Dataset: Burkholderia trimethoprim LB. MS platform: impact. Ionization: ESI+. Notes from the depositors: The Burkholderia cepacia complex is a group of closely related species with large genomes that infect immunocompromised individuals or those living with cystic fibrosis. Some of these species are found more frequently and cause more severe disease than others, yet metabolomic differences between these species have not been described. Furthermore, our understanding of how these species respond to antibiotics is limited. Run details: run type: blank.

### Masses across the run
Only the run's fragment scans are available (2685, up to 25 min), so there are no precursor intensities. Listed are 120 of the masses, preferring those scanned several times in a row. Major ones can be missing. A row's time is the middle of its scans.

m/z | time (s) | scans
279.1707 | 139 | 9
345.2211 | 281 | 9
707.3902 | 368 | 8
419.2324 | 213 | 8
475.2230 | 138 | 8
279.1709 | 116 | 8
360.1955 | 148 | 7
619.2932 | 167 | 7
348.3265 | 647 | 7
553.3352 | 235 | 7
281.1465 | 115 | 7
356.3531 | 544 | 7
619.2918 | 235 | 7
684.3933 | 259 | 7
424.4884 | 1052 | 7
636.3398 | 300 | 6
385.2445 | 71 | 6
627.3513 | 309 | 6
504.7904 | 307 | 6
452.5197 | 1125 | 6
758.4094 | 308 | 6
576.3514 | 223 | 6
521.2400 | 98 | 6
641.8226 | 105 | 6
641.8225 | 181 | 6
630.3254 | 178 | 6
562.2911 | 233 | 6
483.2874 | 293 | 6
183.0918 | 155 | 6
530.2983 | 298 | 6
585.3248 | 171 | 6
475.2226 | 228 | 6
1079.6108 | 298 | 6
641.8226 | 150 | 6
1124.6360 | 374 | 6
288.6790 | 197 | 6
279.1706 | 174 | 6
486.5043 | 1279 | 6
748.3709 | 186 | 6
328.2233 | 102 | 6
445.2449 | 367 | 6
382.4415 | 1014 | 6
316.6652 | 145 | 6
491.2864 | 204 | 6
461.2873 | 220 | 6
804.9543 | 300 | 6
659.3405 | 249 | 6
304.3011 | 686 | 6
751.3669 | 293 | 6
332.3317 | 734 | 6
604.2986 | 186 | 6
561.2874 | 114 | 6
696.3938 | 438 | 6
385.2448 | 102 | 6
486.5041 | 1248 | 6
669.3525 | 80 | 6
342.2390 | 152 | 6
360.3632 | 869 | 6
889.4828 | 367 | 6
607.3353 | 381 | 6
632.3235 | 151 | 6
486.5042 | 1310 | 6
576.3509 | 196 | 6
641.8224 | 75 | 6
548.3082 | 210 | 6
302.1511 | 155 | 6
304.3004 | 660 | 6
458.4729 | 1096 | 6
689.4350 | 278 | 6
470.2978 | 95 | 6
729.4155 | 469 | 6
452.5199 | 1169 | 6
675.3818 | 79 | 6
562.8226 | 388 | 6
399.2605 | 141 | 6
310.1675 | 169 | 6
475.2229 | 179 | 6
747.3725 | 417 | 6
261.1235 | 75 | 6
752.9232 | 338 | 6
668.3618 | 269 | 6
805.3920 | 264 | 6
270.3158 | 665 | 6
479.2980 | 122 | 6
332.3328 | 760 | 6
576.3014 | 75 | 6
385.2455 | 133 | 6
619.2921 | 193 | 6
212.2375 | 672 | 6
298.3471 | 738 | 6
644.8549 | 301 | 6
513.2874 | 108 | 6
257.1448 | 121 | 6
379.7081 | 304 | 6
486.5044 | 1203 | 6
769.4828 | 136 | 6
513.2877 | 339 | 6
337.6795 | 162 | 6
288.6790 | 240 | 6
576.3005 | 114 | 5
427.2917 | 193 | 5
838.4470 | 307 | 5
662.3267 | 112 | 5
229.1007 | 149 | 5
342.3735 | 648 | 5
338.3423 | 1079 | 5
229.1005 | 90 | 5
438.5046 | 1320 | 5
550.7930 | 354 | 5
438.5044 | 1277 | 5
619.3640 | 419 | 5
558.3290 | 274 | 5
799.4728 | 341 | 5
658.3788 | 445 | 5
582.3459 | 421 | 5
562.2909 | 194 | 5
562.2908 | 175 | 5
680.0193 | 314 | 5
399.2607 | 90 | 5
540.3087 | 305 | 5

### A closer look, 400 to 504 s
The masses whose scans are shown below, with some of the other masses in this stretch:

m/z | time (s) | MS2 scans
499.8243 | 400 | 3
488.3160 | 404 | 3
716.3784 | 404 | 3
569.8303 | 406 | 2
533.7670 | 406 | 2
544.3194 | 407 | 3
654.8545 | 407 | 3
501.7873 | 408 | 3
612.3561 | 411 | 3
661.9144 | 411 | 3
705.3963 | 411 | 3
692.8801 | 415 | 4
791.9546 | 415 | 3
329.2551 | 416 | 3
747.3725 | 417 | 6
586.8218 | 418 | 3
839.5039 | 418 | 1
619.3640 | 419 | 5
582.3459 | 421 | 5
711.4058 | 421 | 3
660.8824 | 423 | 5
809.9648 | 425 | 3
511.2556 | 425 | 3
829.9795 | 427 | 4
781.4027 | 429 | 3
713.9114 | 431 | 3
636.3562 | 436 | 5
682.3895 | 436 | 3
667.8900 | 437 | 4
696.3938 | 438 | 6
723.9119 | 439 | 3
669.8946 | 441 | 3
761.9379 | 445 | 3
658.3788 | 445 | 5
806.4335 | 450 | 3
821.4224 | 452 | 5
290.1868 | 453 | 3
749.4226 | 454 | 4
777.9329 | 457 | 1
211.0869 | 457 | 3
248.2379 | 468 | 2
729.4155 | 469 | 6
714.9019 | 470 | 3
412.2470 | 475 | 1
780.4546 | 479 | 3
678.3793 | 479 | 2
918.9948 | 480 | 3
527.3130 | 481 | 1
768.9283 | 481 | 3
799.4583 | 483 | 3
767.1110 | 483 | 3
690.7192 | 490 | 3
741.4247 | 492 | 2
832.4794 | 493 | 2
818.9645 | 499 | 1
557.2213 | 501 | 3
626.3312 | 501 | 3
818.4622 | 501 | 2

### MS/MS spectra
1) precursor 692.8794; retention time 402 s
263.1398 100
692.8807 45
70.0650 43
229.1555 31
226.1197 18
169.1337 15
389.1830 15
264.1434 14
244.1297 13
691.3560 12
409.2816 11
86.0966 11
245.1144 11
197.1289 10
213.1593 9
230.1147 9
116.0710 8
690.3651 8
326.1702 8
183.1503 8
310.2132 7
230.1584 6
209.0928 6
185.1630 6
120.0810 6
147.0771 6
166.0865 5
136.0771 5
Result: Low-mass fragments fit 169.1337 C9H17N2O+, 166.0865 C9H12NO2+, 116.0710 C5H10NO2+, 86.0966 C5H12N+, 70.0650 C4H8N+. Possible markers: 70.0650 (proline immonium).

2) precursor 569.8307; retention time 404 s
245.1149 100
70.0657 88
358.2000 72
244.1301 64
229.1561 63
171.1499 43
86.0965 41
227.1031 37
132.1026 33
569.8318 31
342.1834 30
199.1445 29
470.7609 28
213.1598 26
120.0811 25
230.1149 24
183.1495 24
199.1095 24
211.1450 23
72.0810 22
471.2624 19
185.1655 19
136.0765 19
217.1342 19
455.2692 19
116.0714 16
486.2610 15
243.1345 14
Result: Low-mass fragments fit 86.0965 C5H12N+, 72.0810 C4H10N+, 70.0657 C4H8N+. Possible markers: 86.0965 (leucine or isoleucine immonium), 70.0657 (proline immonium).

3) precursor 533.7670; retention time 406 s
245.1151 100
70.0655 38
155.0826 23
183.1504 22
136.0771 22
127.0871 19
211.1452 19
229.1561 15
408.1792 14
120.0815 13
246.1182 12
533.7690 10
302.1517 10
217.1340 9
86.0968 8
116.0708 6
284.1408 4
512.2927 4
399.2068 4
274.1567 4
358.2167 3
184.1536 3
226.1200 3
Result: Low-mass fragments fit 127.0871 C6H11N2O+, 116.0708 C5H10NO2+, 86.0968 C5H12N+, 70.0655 C4H8N+. Possible markers: 70.0655 (proline immonium).

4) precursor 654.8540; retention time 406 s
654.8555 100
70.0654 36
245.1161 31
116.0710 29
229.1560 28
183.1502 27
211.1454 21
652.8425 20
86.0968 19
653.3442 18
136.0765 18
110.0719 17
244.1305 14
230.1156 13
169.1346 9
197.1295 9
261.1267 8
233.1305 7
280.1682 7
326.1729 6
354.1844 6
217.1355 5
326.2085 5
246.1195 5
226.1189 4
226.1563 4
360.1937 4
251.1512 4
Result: Low-mass fragments fit 116.0710 C5H10NO2+, 86.0968 C5H12N+, 70.0654 C4H8N+. Possible markers: 86.0968 (leucine or isoleucine immonium), 70.0654 (proline immonium).

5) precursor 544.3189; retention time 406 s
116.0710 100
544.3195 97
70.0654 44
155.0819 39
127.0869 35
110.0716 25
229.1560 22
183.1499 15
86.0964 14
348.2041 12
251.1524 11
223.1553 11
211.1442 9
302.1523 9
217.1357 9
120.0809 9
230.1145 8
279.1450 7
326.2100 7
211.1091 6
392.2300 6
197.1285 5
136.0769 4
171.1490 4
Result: Low-mass fragments fit 155.0819 C7H11N2O2+, 127.0869 C6H11N2O+, 116.0710 C5H10NO2+, 86.0964 C5H12N+, 70.0654 C4H8N+. Possible markers: 70.0654 (proline immonium).

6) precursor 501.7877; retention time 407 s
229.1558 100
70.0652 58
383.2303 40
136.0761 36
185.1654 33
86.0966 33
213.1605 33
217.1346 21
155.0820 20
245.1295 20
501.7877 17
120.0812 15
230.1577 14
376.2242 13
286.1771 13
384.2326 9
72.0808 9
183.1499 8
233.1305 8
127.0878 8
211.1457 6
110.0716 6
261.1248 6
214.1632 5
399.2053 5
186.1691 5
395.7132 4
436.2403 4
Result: Low-mass fragments fit 155.0820 C7H11N2O2+, 136.0761 C8H10NO+, 86.0966 C5H12N+, 72.0808 C4H10N+, 70.0652 C4H8N+. Possible markers: 136.0761 (tyrosine immonium), 86.0966 (leucine or isoleucine immonium), 70.0652 (proline immonium).

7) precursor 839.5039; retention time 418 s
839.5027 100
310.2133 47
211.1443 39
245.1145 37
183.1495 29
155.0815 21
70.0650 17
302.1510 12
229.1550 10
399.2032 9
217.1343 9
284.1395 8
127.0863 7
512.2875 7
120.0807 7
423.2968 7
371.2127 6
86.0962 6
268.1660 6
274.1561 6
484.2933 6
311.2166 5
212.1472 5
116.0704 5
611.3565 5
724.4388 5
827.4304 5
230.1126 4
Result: Ion C43H67N8O9+, likely [M+H]+ of C43H66N8O9; structure open. Confidence 0.77.
Assigned peaks: 70.0650: C4H8N+; 86.0962: C5H12N+; 116.0704: C5H10NO2+; 127.0863: C6H11N2O+; 155.0815: C7H11N2O2+; 211.1443: C11H19N2O2+; 217.1343: C13H17N2O+; 229.1550: C11H21N2O3+; 230.1126: C9H16N3O4+; 245.1145: C11H13N6O+; 268.1660: C13H22N3O3+; 274.1561: C17H22O3+•; 284.1395: C16H18N3O2+; 310.2133: C16H28N3O3+; 512.2875: C27H38N5O5+; 839.5027: C43H67N8O9+ precursor

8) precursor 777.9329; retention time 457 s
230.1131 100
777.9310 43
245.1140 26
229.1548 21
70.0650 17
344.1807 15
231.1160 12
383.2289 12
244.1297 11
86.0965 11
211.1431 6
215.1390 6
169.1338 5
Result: Low-mass fragments fit 169.1338 C9H17N2O+, 86.0965 C5H12N+, 70.0650 C4H8N+. Possible markers: 70.0650 (proline immonium).

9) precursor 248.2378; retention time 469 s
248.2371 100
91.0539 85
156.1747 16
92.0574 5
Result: Tentatively Benzyl-dimethyl-octylammonium, CCCCCCCC[N+](C)(C)Cc1ccccc1 (C17H30N, [M]+). Confidence 0.64.
Assigned peaks: 91.0539: C7H7+ (loss of C10H23N); 156.1747: C10H22N+ (loss of C7H8); 248.2371: C17H30N+ precursor
Possible structures for C17H30N [M]+ (probability): Benzyl-dimethyl-octylammonium, CCCCCCCC[N+](C)(C)Cc1ccccc1 (0.64); other (0.36)

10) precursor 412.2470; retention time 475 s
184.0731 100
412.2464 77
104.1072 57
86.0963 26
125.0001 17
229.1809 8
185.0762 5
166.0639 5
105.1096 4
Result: lysophosphatidylcholine; LPC 10:0; C18H38NO7P; [M+H]+.
Assigned peaks: 86.0963: C5H12N+; 104.1072: C5H14NO+; 125.0001: C2H6O4P+; 184.0731: C5H15NO4P+; 412.2464: C18H39NO7P+ precursor

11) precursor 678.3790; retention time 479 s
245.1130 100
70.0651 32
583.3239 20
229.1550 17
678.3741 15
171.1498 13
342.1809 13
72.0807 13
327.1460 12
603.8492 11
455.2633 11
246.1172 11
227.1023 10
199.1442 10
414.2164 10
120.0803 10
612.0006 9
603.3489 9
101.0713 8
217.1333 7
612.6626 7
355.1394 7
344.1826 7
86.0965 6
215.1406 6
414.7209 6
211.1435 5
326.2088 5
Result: Low-mass fragments fit 171.1498 C9H19N2O+, 101.0713 C4H9N2O+, 86.0965 C5H12N+, 72.0807 C4H10N+, 70.0651 C4H8N+. Possible markers: 70.0651 (proline immonium).

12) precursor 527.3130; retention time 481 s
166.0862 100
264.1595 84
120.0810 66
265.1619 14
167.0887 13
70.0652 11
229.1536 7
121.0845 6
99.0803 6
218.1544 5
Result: Ion formula C30H43N2O6+; adduct and structure open. Confidence 0.96.
Assigned peaks: 70.0652: C4H8N+; 99.0803: C6H11O+; 166.0862: C9H12NO2+; 218.1544: C14H20NO+; 229.1536: C11H21N2O3+; 264.1595: C15H22NO3+

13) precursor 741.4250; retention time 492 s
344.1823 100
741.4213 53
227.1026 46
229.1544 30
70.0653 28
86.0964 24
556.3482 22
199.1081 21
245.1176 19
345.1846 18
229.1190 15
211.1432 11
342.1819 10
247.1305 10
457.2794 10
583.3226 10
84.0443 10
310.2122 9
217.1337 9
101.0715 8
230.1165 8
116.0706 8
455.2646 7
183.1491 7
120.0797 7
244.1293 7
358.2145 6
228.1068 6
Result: Low-mass fragments fit 116.0706 C5H10NO2+, 101.0715 C4H9N2O+, 86.0964 C5H12N+, 84.0443 C4H6NO+, 70.0653 C4H8N+. Possible markers: 86.0964 (leucine or isoleucine immonium), 70.0653 (proline immonium).

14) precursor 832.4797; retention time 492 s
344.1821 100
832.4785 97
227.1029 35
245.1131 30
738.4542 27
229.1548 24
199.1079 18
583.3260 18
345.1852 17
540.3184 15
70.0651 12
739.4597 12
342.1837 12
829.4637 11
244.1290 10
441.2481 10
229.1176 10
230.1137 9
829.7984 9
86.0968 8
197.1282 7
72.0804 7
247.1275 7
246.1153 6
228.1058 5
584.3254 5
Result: Low-mass fragments fit 86.0968 C5H12N+, 72.0804 C4H10N+, 70.0651 C4H8N+.

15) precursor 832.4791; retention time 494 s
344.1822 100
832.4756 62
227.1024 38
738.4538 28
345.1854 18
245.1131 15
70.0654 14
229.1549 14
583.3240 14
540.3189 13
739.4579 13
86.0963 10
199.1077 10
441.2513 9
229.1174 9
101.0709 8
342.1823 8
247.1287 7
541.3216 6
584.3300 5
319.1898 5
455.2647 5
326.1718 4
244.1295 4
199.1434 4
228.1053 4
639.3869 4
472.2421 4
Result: Low-mass fragments fit 101.0709 C4H9N2O+, 86.0963 C5H12N+, 70.0654 C4H8N+.

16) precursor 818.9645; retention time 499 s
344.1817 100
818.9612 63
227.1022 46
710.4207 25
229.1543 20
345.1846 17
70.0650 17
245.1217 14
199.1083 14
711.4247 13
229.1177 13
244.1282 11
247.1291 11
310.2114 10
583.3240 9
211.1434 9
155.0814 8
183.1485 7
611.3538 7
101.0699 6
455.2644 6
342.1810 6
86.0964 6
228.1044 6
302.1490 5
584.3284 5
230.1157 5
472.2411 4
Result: Low-mass fragments fit 155.0814 C7H11N2O2+, 86.0964 C5H12N+, 70.0650 C4H8N+. Possible markers: 70.0650 (proline immonium).

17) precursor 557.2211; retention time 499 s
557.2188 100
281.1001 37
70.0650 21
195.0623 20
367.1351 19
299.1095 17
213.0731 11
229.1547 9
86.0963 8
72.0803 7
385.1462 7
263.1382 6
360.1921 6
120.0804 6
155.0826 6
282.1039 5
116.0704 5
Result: Low-mass fragments fit 116.0704 C5H10NO2+, 86.0963 C5H12N+, 72.0803 C4H10N+, 70.0650 C4H8N+. Possible markers: 86.0963 (leucine or isoleucine immonium), 70.0650 (proline immonium).

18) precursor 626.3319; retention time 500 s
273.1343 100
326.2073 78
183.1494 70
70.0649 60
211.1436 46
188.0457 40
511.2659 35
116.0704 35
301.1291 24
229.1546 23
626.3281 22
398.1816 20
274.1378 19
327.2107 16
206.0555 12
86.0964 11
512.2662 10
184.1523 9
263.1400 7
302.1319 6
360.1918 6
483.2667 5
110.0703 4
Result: Ion C31H44N7O7+, likely [M+H]+ of C31H43N7O7; structure open. Confidence 0.75.
Assigned peaks: 70.0649: C4H8N+; 86.0964: C5H12N+; 110.0703: C5H8N3+; 116.0704: C5H10NO2+; 188.0457: C9H6N3O2+; 206.0555: C9H8N3O3+; 211.1436: C11H19N2O2+; 229.1546: C11H21N2O3+; 263.1400: C14H19N2O3+; 273.1343: C14H17N4O2+; 398.1816: C20H24N5O4+; 511.2659: C26H35N6O5+ (loss of C5H9NO2); 512.2662: C30H34N5O3+; 626.3281: C31H44N7O7+ precursor

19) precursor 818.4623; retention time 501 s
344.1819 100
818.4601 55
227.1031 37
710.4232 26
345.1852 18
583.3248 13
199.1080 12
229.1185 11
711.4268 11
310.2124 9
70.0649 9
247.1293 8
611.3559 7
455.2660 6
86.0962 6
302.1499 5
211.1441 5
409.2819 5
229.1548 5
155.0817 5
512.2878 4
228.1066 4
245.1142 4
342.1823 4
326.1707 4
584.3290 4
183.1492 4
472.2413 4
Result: Low-mass fragments fit 86.0962 C5H12N+, 70.0649 C4H8N+.

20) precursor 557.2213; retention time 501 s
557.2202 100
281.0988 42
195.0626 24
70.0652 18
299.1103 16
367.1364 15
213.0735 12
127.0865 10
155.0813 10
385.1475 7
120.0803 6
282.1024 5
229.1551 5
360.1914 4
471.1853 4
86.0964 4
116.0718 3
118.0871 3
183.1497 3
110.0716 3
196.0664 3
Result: Low-mass fragments fit 155.0813 C7H11N2O2+, 127.0865 C6H11N2O+, 86.0964 C5H12N+, 70.0652 C4H8N+. Possible markers: 70.0652 (proline immonium).

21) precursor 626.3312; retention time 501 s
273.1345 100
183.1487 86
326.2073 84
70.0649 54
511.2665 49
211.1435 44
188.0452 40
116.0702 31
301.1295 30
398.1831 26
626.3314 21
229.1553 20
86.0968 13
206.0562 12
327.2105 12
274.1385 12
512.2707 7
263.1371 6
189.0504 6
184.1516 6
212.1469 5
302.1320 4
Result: Ion C31H44N7O7+, likely [M+H]+ of C31H43N7O7; structure open. Confidence 0.75.
Assigned peaks: 70.0649: C4H8N+; 86.0968: C5H12N+; 116.0702: C5H10NO2+; 188.0452: C9H6N3O2+; 206.0562: C9H8N3O3+; 211.1435: C11H19N2O2+; 229.1553: C11H21N2O3+; 273.1345: C14H17N4O2+; 301.1295: C15H17N4O3+; 398.1831: C20H24N5O4+; 626.3314: C31H44N7O7+ precursor

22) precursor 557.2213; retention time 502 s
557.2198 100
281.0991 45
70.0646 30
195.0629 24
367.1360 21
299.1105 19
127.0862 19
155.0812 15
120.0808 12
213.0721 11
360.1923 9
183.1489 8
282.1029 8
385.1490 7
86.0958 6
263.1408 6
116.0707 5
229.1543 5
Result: Low-mass fragments fit 155.0812 C7H11N2O2+, 127.0862 C6H11N2O+, 116.0707 C5H10NO2+, 86.0958 C5H12N+, 70.0646 C4H8N+. Possible markers: 70.0646 (proline immonium).

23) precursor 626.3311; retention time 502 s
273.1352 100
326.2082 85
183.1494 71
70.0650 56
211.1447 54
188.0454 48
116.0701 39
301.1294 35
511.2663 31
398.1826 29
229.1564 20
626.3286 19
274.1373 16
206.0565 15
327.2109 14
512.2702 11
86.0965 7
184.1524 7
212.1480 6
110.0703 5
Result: Ion C31H44N7O7+, likely [M+H]+ of C31H43N7O7; structure open. Confidence 0.75.
Assigned peaks: 70.0650: C4H8N+; 86.0965: C5H12N+; 110.0703: C5H8N3+; 116.0701: C5H10NO2+; 188.0454: C9H6N3O2+; 206.0565: C9H8N3O3+; 211.1447: C11H19N2O2+; 229.1564: C14H19N3+•; 273.1352: C14H17N4O2+; 301.1294: C15H17N4O3+; 398.1826: C20H24N5O4+; 511.2663: C26H35N6O5+ (loss of C5H9NO2); 626.3286: C31H44N7O7+ precursor

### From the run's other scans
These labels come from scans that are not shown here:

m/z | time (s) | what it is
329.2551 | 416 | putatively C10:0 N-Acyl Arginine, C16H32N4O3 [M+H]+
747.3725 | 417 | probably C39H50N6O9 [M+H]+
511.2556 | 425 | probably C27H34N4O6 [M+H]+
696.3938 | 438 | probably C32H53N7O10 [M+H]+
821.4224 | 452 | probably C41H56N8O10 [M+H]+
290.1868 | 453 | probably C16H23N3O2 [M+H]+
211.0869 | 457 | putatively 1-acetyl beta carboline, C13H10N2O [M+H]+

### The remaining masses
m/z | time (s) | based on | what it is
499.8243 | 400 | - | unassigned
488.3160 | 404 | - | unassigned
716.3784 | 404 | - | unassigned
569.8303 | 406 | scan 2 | unassigned
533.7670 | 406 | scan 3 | unassigned
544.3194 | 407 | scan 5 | unassigned
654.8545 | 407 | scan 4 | unassigned
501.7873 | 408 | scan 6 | unassigned
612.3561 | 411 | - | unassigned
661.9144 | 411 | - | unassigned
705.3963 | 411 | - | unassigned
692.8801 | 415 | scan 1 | unassigned
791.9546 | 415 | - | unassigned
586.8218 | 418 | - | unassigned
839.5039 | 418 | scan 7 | probably C43H66N8O9 [M+H]+
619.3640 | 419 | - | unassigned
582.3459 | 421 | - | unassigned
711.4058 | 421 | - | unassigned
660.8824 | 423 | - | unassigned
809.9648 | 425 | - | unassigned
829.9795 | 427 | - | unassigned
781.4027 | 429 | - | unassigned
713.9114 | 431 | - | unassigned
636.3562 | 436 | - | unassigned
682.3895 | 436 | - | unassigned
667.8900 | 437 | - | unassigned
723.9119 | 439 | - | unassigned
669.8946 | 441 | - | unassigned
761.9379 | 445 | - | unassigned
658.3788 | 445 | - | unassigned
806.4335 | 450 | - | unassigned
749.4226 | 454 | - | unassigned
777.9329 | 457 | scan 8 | unassigned
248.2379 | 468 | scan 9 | tentatively Benzyl-dimethyl-octylammonium, C17H30N [M]+, usually a lab contaminant
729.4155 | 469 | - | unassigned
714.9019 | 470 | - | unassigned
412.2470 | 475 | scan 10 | LPC 10:0, C18H38NO7P [M+H]+
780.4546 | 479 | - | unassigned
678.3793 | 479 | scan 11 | unassigned
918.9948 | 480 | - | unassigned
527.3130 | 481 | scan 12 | C30H43N2O6+
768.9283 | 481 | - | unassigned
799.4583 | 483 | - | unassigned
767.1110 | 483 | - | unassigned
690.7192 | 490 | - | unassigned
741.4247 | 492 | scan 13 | unassigned
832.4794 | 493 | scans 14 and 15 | unassigned
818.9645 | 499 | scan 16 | unassigned
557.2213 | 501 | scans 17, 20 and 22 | unassigned
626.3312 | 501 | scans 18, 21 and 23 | probably C31H43N7O7 [M+H]+
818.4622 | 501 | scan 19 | unassigned